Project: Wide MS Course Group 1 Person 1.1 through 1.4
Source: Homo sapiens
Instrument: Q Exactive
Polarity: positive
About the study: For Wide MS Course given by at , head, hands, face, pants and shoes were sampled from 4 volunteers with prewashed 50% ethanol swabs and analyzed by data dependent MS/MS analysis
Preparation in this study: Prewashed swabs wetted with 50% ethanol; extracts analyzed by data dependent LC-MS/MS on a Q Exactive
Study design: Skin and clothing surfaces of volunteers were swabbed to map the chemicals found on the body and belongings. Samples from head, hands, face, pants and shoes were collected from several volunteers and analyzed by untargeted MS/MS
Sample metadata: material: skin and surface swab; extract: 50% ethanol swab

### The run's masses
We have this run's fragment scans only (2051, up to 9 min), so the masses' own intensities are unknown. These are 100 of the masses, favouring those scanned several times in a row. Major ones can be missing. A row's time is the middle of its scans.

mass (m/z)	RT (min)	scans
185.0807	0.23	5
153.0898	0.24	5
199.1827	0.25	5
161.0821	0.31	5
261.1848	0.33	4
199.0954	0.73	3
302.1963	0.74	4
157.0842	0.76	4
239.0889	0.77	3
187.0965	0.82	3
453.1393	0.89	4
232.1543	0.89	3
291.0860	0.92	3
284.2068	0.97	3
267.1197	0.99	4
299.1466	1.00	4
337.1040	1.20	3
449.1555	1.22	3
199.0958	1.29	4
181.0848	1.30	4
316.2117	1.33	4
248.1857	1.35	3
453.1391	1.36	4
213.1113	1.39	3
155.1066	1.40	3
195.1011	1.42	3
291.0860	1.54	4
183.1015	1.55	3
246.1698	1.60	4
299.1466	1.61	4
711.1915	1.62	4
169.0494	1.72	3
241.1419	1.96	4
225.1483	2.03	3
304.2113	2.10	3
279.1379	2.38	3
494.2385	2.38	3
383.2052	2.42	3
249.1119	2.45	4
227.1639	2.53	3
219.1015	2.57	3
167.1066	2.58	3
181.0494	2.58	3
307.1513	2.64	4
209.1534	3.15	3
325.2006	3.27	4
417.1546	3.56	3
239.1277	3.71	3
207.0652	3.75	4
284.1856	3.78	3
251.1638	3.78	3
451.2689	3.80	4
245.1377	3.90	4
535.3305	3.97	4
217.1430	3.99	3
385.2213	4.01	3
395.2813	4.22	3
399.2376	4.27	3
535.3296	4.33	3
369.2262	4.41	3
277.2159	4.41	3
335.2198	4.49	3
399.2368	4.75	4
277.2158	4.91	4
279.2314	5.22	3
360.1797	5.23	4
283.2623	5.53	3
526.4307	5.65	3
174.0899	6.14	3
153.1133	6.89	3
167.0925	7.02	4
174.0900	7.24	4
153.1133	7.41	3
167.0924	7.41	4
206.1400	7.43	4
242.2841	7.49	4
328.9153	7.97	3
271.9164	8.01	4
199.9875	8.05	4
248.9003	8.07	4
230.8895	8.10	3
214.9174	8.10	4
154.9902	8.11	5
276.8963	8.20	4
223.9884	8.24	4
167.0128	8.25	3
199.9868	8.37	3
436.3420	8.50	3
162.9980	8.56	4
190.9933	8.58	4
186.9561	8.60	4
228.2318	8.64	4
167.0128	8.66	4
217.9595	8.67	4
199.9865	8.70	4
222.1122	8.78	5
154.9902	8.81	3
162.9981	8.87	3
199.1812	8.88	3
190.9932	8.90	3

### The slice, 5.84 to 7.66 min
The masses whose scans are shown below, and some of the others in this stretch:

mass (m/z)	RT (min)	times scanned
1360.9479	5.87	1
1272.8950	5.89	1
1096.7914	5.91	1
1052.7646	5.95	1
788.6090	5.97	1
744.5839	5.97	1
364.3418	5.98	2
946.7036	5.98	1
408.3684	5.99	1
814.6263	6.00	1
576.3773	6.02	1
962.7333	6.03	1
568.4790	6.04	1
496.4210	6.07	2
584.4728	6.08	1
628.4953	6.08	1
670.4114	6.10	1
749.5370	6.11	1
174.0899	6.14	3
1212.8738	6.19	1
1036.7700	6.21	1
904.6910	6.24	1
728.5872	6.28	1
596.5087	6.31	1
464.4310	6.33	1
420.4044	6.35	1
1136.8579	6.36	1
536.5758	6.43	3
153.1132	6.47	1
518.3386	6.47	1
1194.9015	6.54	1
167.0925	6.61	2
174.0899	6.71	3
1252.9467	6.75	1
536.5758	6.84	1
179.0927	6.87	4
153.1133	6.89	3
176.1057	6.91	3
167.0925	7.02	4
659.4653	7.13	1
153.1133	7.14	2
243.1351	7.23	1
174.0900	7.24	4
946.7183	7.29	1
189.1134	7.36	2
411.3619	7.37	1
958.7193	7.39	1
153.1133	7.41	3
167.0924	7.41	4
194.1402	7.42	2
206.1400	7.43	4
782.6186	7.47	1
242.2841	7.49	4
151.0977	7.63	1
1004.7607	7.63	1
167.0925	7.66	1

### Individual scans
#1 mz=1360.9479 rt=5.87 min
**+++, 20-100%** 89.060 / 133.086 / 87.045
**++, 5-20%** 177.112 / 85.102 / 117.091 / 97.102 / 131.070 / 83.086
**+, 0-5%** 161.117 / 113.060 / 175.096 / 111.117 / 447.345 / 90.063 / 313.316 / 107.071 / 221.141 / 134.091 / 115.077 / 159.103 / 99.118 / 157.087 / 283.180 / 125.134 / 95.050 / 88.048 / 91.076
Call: Likely formula C66H134O26 ([M+NH4]+, ion C66H138NO26+).
Assigned peaks:
- m/z 83.086 C6H11+
- m/z 85.102 C6H13+
- m/z 87.045 C4H7O2+
- m/z 89.060 C4H9O2+
- m/z 97.102 C7H13+
- m/z 113.060 C6H9O2+
- m/z 117.091 C6H13O2+
- m/z 131.070 C6H11O3+
- m/z 133.086 C6H13O3+
- m/z 161.117 C8H17O3+
- m/z 177.112 C8H17O4+
Possible structures for C66H134O26 [M+NH4]+ (probability):
- 48% CCCCCCCCCCCCCCCCOCCOCCOCCOCCOCCOCCOCCOCCOCCOCCOCCOCCOCCOCCOCCOCCOCCOCCOCCOCCOCCOCCOCCOCCOCCO
- 52% not listed

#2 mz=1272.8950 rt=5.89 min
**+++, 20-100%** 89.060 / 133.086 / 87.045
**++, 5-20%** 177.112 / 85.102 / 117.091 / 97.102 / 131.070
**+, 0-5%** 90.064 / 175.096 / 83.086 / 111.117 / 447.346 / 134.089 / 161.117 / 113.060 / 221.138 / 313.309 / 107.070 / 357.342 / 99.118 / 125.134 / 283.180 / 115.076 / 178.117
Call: [M+NH4]+ of C62H126O24; a weak lead is CCCCCCCCCCCCCCCCOCCOCCOCCOCCOCCOCCOCCOCCOCCOCCOCCOCCOCCOCCOCCOCCOCCOCCOCCOCCOCCOCCOCCO or something close to it.
Assigned peaks:
- m/z 85.102 C6H13+
- m/z 87.045 C4H7O2+
- m/z 89.060 C4H9O2+
- m/z 97.102 C7H13+
- m/z 117.091 C6H13O2+
- m/z 131.070 C6H11O3+
- m/z 133.086 C6H13O3+
- m/z 177.112 C8H17O4+
Possible structures for C62H126O24 [M+NH4]+ (probability):
- 34% CCCCCCCCCCCCCCCCOCCOCCOCCOCCOCCOCCOCCOCCOCCOCCOCCOCCOCCOCCOCCOCCOCCOCCOCCOCCOCCOCCOCCO
- 66% not listed

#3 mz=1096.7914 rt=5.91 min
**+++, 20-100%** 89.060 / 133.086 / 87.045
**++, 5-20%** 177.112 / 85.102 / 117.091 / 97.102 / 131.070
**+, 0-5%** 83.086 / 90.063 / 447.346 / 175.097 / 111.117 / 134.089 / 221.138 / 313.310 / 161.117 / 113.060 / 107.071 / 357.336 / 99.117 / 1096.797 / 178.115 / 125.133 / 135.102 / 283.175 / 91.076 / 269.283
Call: [M+NH4]+ of C54H110O20; a weak lead is CCCCCCCCCCCCCCCCOCCOCCOCCOCCOCCOCCOCCOCCOCCOCCOCCOCCOCCOCCOCCOCCOCCOCCOCCO or something close to it.
Assigned peaks:
- m/z 83.086 C6H11+
- m/z 85.102 C6H13+
- m/z 87.045 C4H7O2+
- m/z 89.060 C4H9O2+
- m/z 97.102 C7H13+
- m/z 117.091 C6H13O2+
- m/z 131.070 C6H11O3+
- m/z 133.086 C6H13O3+
- m/z 177.112 C8H17O4+
- m/z 1096.797 precursor
Possible structures for C54H110O20 [M+NH4]+ (probability):
- 36% CCCCCCCCCCCCCCCCOCCOCCOCCOCCOCCOCCOCCOCCOCCOCCOCCOCCOCCOCCOCCOCCOCCOCCOCCO
- 64% not listed

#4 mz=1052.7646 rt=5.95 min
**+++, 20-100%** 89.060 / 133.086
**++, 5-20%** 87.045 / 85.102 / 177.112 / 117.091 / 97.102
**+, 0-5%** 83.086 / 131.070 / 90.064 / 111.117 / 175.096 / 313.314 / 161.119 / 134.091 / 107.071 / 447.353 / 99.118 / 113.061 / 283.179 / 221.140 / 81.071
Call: [M+NH4]+ of C52H106O19; a weak lead is CCCCCCCCCCCCCCCCOCCOCCOCCOCCOCCOCCOCCOCCOCCOCCOCCOCCOCCOCCOCCOCCOCCOCCO or something close to it. Class: Organooxygen compounds.
Assigned peaks:
- m/z 83.086 C6H11+
- m/z 85.102 C6H13+
- m/z 87.045 C4H7O2+
- m/z 89.060 C4H9O2+
- m/z 97.102 C7H13+
- m/z 117.091 C6H13O2+
- m/z 131.070 C6H11O3+
- m/z 133.086 C6H13O3+
- m/z 177.112 C8H17O4+

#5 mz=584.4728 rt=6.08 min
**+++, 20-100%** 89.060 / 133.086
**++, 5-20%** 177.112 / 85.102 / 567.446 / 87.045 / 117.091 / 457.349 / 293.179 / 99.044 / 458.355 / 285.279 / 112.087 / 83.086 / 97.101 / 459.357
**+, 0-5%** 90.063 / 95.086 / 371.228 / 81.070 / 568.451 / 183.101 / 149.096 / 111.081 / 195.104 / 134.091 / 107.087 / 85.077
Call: [M+NH4]+ of C30H62O9; a weak lead is CCCCCCCCCCCCCCOCCOCCOCCOCCOCCOCCOCCOCCO or something close to it.
Assigned peaks:
- m/z 81.070 C6H9+
- m/z 83.086 C6H11+
- m/z 85.102 C6H13+
- m/z 87.045 C4H7O2+
- m/z 89.060 C4H9O2+
- m/z 95.086 C7H11+
- m/z 97.101 C7H13+
- m/z 99.044 C5H7O2+
- m/z 117.091 C6H13O2+
- m/z 133.086 C6H13O3+
- m/z 149.096 C10H13O+
- m/z 177.112 C8H17O4+
- m/z 183.101 C10H15O3+
- m/z 285.279 C18H37O2+
- m/z 371.228 C16H35O9+
- m/z 567.446 C30H63O9+

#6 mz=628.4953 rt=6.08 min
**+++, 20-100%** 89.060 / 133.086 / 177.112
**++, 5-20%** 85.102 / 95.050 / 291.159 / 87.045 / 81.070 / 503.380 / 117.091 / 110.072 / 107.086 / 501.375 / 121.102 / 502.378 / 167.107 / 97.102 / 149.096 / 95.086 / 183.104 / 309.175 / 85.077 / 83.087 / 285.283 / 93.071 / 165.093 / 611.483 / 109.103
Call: By mass alone: 149.096 C10H13O+, 133.086 C6H13O3+, 117.091 C6H13O2+, 107.086 C8H11+, 97.102 C7H13+, 95.086 C7H11+, 95.050 C6H7O+, 89.060 C4H9O2+, 87.045 C4H7O2+, 85.102 C6H13+, 81.070 C6H9+. Often a marker: 133.086 (polyethylene glycol unit), 89.060 (polyethylene glycol unit); isomers are possible.

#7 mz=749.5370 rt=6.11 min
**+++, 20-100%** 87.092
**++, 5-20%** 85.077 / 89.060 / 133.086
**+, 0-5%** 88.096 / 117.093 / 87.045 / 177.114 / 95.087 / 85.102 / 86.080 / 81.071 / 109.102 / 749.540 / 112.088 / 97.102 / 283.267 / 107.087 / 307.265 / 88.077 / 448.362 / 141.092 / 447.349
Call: Best ion formula, uncertain: C38H78NaO12+. This ion alone may not settle the call. Much of the strong signal is not assigned to this ion.

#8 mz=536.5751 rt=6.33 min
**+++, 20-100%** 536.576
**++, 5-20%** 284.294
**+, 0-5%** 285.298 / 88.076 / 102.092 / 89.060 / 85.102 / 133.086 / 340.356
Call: [M+H]+ of C36H73NO; a weak lead is N-octadecyloctadecanamide, CCCCCCCCCCCCCCCCCCNC(=O)CCCCCCCCCCCCCCCCC or something close to it. Class: Fatty Acyls.
Assigned peaks:
- m/z 85.102 C6H13+
- m/z 88.076 C4H10NO+
- m/z 102.092 C5H12NO+
- m/z 284.294 C18H38NO+
- m/z 340.356 C22H46NO+
- m/z 536.576 precursor

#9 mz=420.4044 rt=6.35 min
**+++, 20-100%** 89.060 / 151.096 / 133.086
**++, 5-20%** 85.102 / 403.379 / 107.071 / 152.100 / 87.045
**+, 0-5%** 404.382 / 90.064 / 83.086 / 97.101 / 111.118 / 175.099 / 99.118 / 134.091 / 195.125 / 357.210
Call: [M+NH4]+ of C24H50O4; a weak lead is 2-[2-(2-octadecoxyethoxy)ethoxy]ethanol, CCCCCCCCCCCCCCCCCCOCCOCCOCCO or something close to it.
Assigned peaks:
- m/z 85.102 C6H13+
- m/z 87.045 C4H7O2+
- m/z 107.071 C4H11O3+
- m/z 151.096 C6H15O4+
- m/z 403.379 C24H51O4+

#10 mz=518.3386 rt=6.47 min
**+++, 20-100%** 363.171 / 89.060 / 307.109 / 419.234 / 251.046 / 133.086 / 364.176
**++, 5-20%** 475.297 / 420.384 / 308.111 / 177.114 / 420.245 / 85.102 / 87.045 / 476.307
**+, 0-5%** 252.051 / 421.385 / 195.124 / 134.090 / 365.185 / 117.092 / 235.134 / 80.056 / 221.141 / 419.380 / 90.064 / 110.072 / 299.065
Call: Best ion formula, uncertain: C30H49NO4P+.
Assigned peaks:
- m/z 251.046 C12H12O4P+
- m/z 307.109 C16H20O4P+
- m/z 363.171 C20H28O4P+
- m/z 419.234 C24H36O4P+
- m/z 475.297 C28H44O4P+

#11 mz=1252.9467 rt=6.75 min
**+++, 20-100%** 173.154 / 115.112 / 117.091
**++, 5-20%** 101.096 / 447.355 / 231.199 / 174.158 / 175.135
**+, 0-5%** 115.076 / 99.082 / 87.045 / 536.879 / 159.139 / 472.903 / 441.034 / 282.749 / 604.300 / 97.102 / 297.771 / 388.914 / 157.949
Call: By mass alone: 173.154 C10H21O2+, 117.091 C6H13O2+, 115.112 C7H15O+, 101.096 C6H13O+.

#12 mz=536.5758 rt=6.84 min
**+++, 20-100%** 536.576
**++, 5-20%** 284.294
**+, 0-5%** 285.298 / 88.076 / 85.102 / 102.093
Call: Likely N-octadecyloctadecanamide, CCCCCCCCCCCCCCCCCCNC(=O)CCCCCCCCCCCCCCCCC or a close isomer (C36H73NO, [M+H]+).
Assigned peaks:
- m/z 88.076 C4H10NO+
- m/z 284.294 C18H38NO+
- m/z 536.576 precursor

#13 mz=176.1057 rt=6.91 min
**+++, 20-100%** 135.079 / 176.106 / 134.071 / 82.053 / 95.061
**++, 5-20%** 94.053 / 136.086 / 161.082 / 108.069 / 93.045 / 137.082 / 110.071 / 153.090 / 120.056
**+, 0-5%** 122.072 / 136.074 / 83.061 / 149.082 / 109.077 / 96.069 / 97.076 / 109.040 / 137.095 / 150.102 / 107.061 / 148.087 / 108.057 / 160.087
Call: By mass alone: 161.082 C8H9N4+, 137.082 C6H9N4+, 134.071 C7H8N3+, 120.056 C6H6N3+, 110.071 C5H8N3+.

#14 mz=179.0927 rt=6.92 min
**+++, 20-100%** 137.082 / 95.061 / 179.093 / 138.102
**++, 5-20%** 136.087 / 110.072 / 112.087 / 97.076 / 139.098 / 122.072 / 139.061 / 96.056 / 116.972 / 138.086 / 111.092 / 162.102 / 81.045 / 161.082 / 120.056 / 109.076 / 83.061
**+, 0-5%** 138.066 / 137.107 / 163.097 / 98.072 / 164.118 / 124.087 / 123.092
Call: Likely formula C8H10N4O ([M+H]+, ion C8H11N4O+).
Assigned peaks:
- m/z 81.045 C4H5N2+
- m/z 83.061 C4H7N2+
- m/z 95.061 C5H7N2+
- m/z 96.056 C4H6N3+
- m/z 97.076 C5H9N2+
- m/z 98.072 C4H8N3+
- m/z 109.076 C6H9N2+
- m/z 110.072 C5H8N3+
- m/z 111.092 C6H11N2+
- m/z 112.087 C5H10N3+
- m/z 120.056 C6H6N3+
- m/z 122.072 C6H8N3+
- m/z 136.087 C7H10N3+
- m/z 137.082 C6H9N4+
- m/z 138.066 C6H8N3O+
- m/z 139.061 C5H7N4O+
- m/z 161.082 C8H9N4+
- m/z 179.093 precursor

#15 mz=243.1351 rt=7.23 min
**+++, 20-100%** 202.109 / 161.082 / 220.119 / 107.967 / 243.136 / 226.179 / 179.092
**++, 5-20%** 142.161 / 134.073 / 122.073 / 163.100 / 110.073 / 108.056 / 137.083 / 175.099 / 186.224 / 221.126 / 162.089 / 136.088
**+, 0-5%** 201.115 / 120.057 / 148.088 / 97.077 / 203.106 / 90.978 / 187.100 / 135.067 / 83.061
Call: Composition C12H15N6+; not identified further. This ion alone may not settle the call.

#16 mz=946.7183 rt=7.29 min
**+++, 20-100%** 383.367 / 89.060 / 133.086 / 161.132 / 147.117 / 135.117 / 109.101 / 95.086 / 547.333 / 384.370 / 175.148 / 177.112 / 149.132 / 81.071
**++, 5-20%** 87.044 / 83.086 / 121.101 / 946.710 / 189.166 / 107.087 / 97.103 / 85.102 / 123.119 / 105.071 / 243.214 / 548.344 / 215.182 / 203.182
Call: By mass alone: 161.132 C12H17+, 149.132 C11H17+, 147.117 C11H15+, 135.117 C10H15+, 133.086 C6H13O3+, 109.101 C8H13+, 95.086 C7H11+, 89.060 C4H9O2+, 87.044 C4H7O2+, 83.086 C6H11+, 81.071 C6H9+. Often a marker: 133.086 (polyethylene glycol unit), 89.060 (polyethylene glycol unit); isomers are possible.

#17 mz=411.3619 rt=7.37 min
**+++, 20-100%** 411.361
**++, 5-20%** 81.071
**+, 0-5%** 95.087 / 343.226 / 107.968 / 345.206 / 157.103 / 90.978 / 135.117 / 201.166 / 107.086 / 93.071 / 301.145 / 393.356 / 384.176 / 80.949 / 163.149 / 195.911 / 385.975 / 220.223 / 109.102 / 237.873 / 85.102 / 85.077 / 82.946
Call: Best ion formula, uncertain: C29H47O+.
Assigned peaks:
- m/z 81.071 C6H9+
- m/z 107.086 C8H11+
- m/z 109.102 C8H13+
- m/z 135.117 C10H15+
- m/z 163.149 C12H19+
- m/z 411.361 precursor
Possible structures for C29H46O [M+H]+ (probability):
- 13% Stigmasta-3,5-dien-7-one, CCC(CCC(C)C1CCC2C3C(=O)C=C4C=CCCC4(C)C3CCC12C)C(C)C
- 5% CCC(C=CC(C)C1CCC2C3CC(=O)C45CC4CCC5(C)C3CCC12C)C(C)C
- 5% C=C1C(=O)CC2CCC3(C)C4CCC5(C)C(C(C)CCCC(C)C)CCC5C4CC123
- 5% Calysterol, CC(C)C1=C(CC(C)C2CCC3C4CC=C5CC(O)CCC5(C)C4CCC23C)C1C
- 72% not listed

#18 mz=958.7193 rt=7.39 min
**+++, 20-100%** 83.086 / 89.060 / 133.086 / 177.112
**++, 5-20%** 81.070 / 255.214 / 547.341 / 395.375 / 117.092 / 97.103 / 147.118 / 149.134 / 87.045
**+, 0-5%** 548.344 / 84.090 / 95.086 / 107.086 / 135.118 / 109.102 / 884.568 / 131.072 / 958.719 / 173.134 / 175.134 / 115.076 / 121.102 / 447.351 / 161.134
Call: By mass alone: 133.086 C6H13O3+, 89.060 C4H9O2+, 83.086 C6H11+, 81.070 C6H9+. Often a marker: 133.086 (polyethylene glycol unit), 89.060 (polyethylene glycol unit); isomers are possible.

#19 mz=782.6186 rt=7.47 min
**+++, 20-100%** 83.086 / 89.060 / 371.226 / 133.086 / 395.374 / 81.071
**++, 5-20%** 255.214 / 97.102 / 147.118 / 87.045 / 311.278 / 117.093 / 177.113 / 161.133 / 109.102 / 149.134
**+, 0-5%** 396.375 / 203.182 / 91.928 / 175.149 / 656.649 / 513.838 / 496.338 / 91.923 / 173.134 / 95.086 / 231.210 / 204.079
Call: By mass alone: 133.086 C6H13O3+, 89.060 C4H9O2+, 83.086 C6H11+. Often a marker: 133.086 (polyethylene glycol unit), 89.060 (polyethylene glycol unit); isomers are possible.

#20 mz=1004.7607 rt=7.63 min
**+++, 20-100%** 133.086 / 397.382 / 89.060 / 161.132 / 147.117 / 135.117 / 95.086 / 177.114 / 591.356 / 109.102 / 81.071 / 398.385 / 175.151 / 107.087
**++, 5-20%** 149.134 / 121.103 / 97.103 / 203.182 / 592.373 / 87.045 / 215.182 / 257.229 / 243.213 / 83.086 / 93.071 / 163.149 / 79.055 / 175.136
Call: By mass alone: 161.132 C12H17+, 147.117 C11H15+, 135.117 C10H15+, 133.086 C6H13O3+, 109.102 C8H13+, 95.086 C7H11+, 89.060 C4H9O2+. Often a marker: 133.086 (polyethylene glycol unit), 89.060 (polyethylene glycol unit); isomers are possible.

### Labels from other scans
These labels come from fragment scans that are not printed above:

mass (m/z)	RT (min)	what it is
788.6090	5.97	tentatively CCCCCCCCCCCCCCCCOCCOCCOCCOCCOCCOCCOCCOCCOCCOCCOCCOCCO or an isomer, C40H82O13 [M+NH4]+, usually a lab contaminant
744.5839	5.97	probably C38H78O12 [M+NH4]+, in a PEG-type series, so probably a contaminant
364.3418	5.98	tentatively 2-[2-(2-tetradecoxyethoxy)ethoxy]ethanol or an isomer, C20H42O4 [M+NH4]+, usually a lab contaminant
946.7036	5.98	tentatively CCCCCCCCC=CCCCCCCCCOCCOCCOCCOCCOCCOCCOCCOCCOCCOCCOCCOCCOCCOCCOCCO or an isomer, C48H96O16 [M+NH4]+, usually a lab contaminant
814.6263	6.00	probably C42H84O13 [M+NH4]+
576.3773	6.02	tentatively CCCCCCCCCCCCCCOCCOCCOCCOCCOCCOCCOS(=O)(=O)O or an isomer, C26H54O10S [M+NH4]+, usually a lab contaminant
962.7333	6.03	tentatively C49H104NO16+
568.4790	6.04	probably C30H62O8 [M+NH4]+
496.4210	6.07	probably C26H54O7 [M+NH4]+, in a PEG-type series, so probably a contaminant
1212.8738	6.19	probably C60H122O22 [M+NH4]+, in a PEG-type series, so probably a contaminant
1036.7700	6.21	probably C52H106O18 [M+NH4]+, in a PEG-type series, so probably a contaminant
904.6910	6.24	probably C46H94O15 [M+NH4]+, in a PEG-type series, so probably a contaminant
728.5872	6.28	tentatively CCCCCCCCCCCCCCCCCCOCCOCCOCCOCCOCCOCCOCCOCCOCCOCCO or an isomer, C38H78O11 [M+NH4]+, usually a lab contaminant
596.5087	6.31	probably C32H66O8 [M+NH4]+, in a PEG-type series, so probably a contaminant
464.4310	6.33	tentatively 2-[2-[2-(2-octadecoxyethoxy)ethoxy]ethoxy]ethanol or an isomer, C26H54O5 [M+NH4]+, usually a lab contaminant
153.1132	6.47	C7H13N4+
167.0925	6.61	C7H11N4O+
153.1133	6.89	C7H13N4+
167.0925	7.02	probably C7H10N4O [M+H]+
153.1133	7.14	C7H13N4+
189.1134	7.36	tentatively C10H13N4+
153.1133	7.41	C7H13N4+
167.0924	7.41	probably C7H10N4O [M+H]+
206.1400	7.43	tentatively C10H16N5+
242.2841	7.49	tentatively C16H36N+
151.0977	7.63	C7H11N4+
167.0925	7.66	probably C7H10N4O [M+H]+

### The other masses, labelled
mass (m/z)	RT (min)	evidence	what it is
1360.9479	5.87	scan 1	probably C66H134O26 [M+NH4]+
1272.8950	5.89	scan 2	tentatively CCCCCCCCCCCCCCCCOCCOCCOCCOCCOCCOCCOCCOCCOCCOCCOCCOCCOCCOCCOCCOCCOCCOCCOCCOCCOCCOCCOCCO or an isomer, C62H126O24 [M+NH4]+, usually a lab contaminant
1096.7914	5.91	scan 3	tentatively CCCCCCCCCCCCCCCCOCCOCCOCCOCCOCCOCCOCCOCCOCCOCCOCCOCCOCCOCCOCCOCCOCCOCCOCCO or an isomer, C54H110O20 [M+NH4]+, usually a lab contaminant
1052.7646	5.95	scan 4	tentatively CCCCCCCCCCCCCCCCOCCOCCOCCOCCOCCOCCOCCOCCOCCOCCOCCOCCOCCOCCOCCOCCOCCOCCO or an isomer, C52H106O19 [M+NH4]+, usually a lab contaminant
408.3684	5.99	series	probably an ethoxylated polymer, in a series 44.026 Da apart in neutral mass
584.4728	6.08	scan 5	tentatively CCCCCCCCCCCCCCOCCOCCOCCOCCOCCOCCOCCOCCO or an isomer, C30H62O9 [M+NH4]+, usually a lab contaminant
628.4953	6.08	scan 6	unknown
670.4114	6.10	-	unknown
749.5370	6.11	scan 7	tentatively C38H78NaO12+ (the spectrum may be mixed)
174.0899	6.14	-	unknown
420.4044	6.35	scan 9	tentatively 2-[2-(2-octadecoxyethoxy)ethoxy]ethanol or an isomer, C24H50O4 [M+NH4]+, usually a lab contaminant
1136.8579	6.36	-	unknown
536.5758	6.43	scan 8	tentatively N-octadecyloctadecanamide or an isomer, C36H73NO [M+H]+, usually a lab contaminant
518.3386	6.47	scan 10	tentatively C30H49NO4P+
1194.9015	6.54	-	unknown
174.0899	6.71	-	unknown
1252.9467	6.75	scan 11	unknown
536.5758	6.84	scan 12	likely N-octadecyloctadecanamide or an isomer, C36H73NO [M+H]+, usually a lab contaminant
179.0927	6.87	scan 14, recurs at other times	probably C8H10N4O [M+H]+ (perhaps background, or a peak's tail)
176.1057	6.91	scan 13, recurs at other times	unknown (perhaps background, or a peak's tail)
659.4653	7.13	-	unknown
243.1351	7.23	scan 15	probably C12H15N6+
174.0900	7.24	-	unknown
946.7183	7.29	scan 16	unknown
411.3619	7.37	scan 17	tentatively C29H47O+
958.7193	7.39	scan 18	unknown
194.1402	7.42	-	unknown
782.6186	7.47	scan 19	unknown
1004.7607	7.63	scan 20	unknown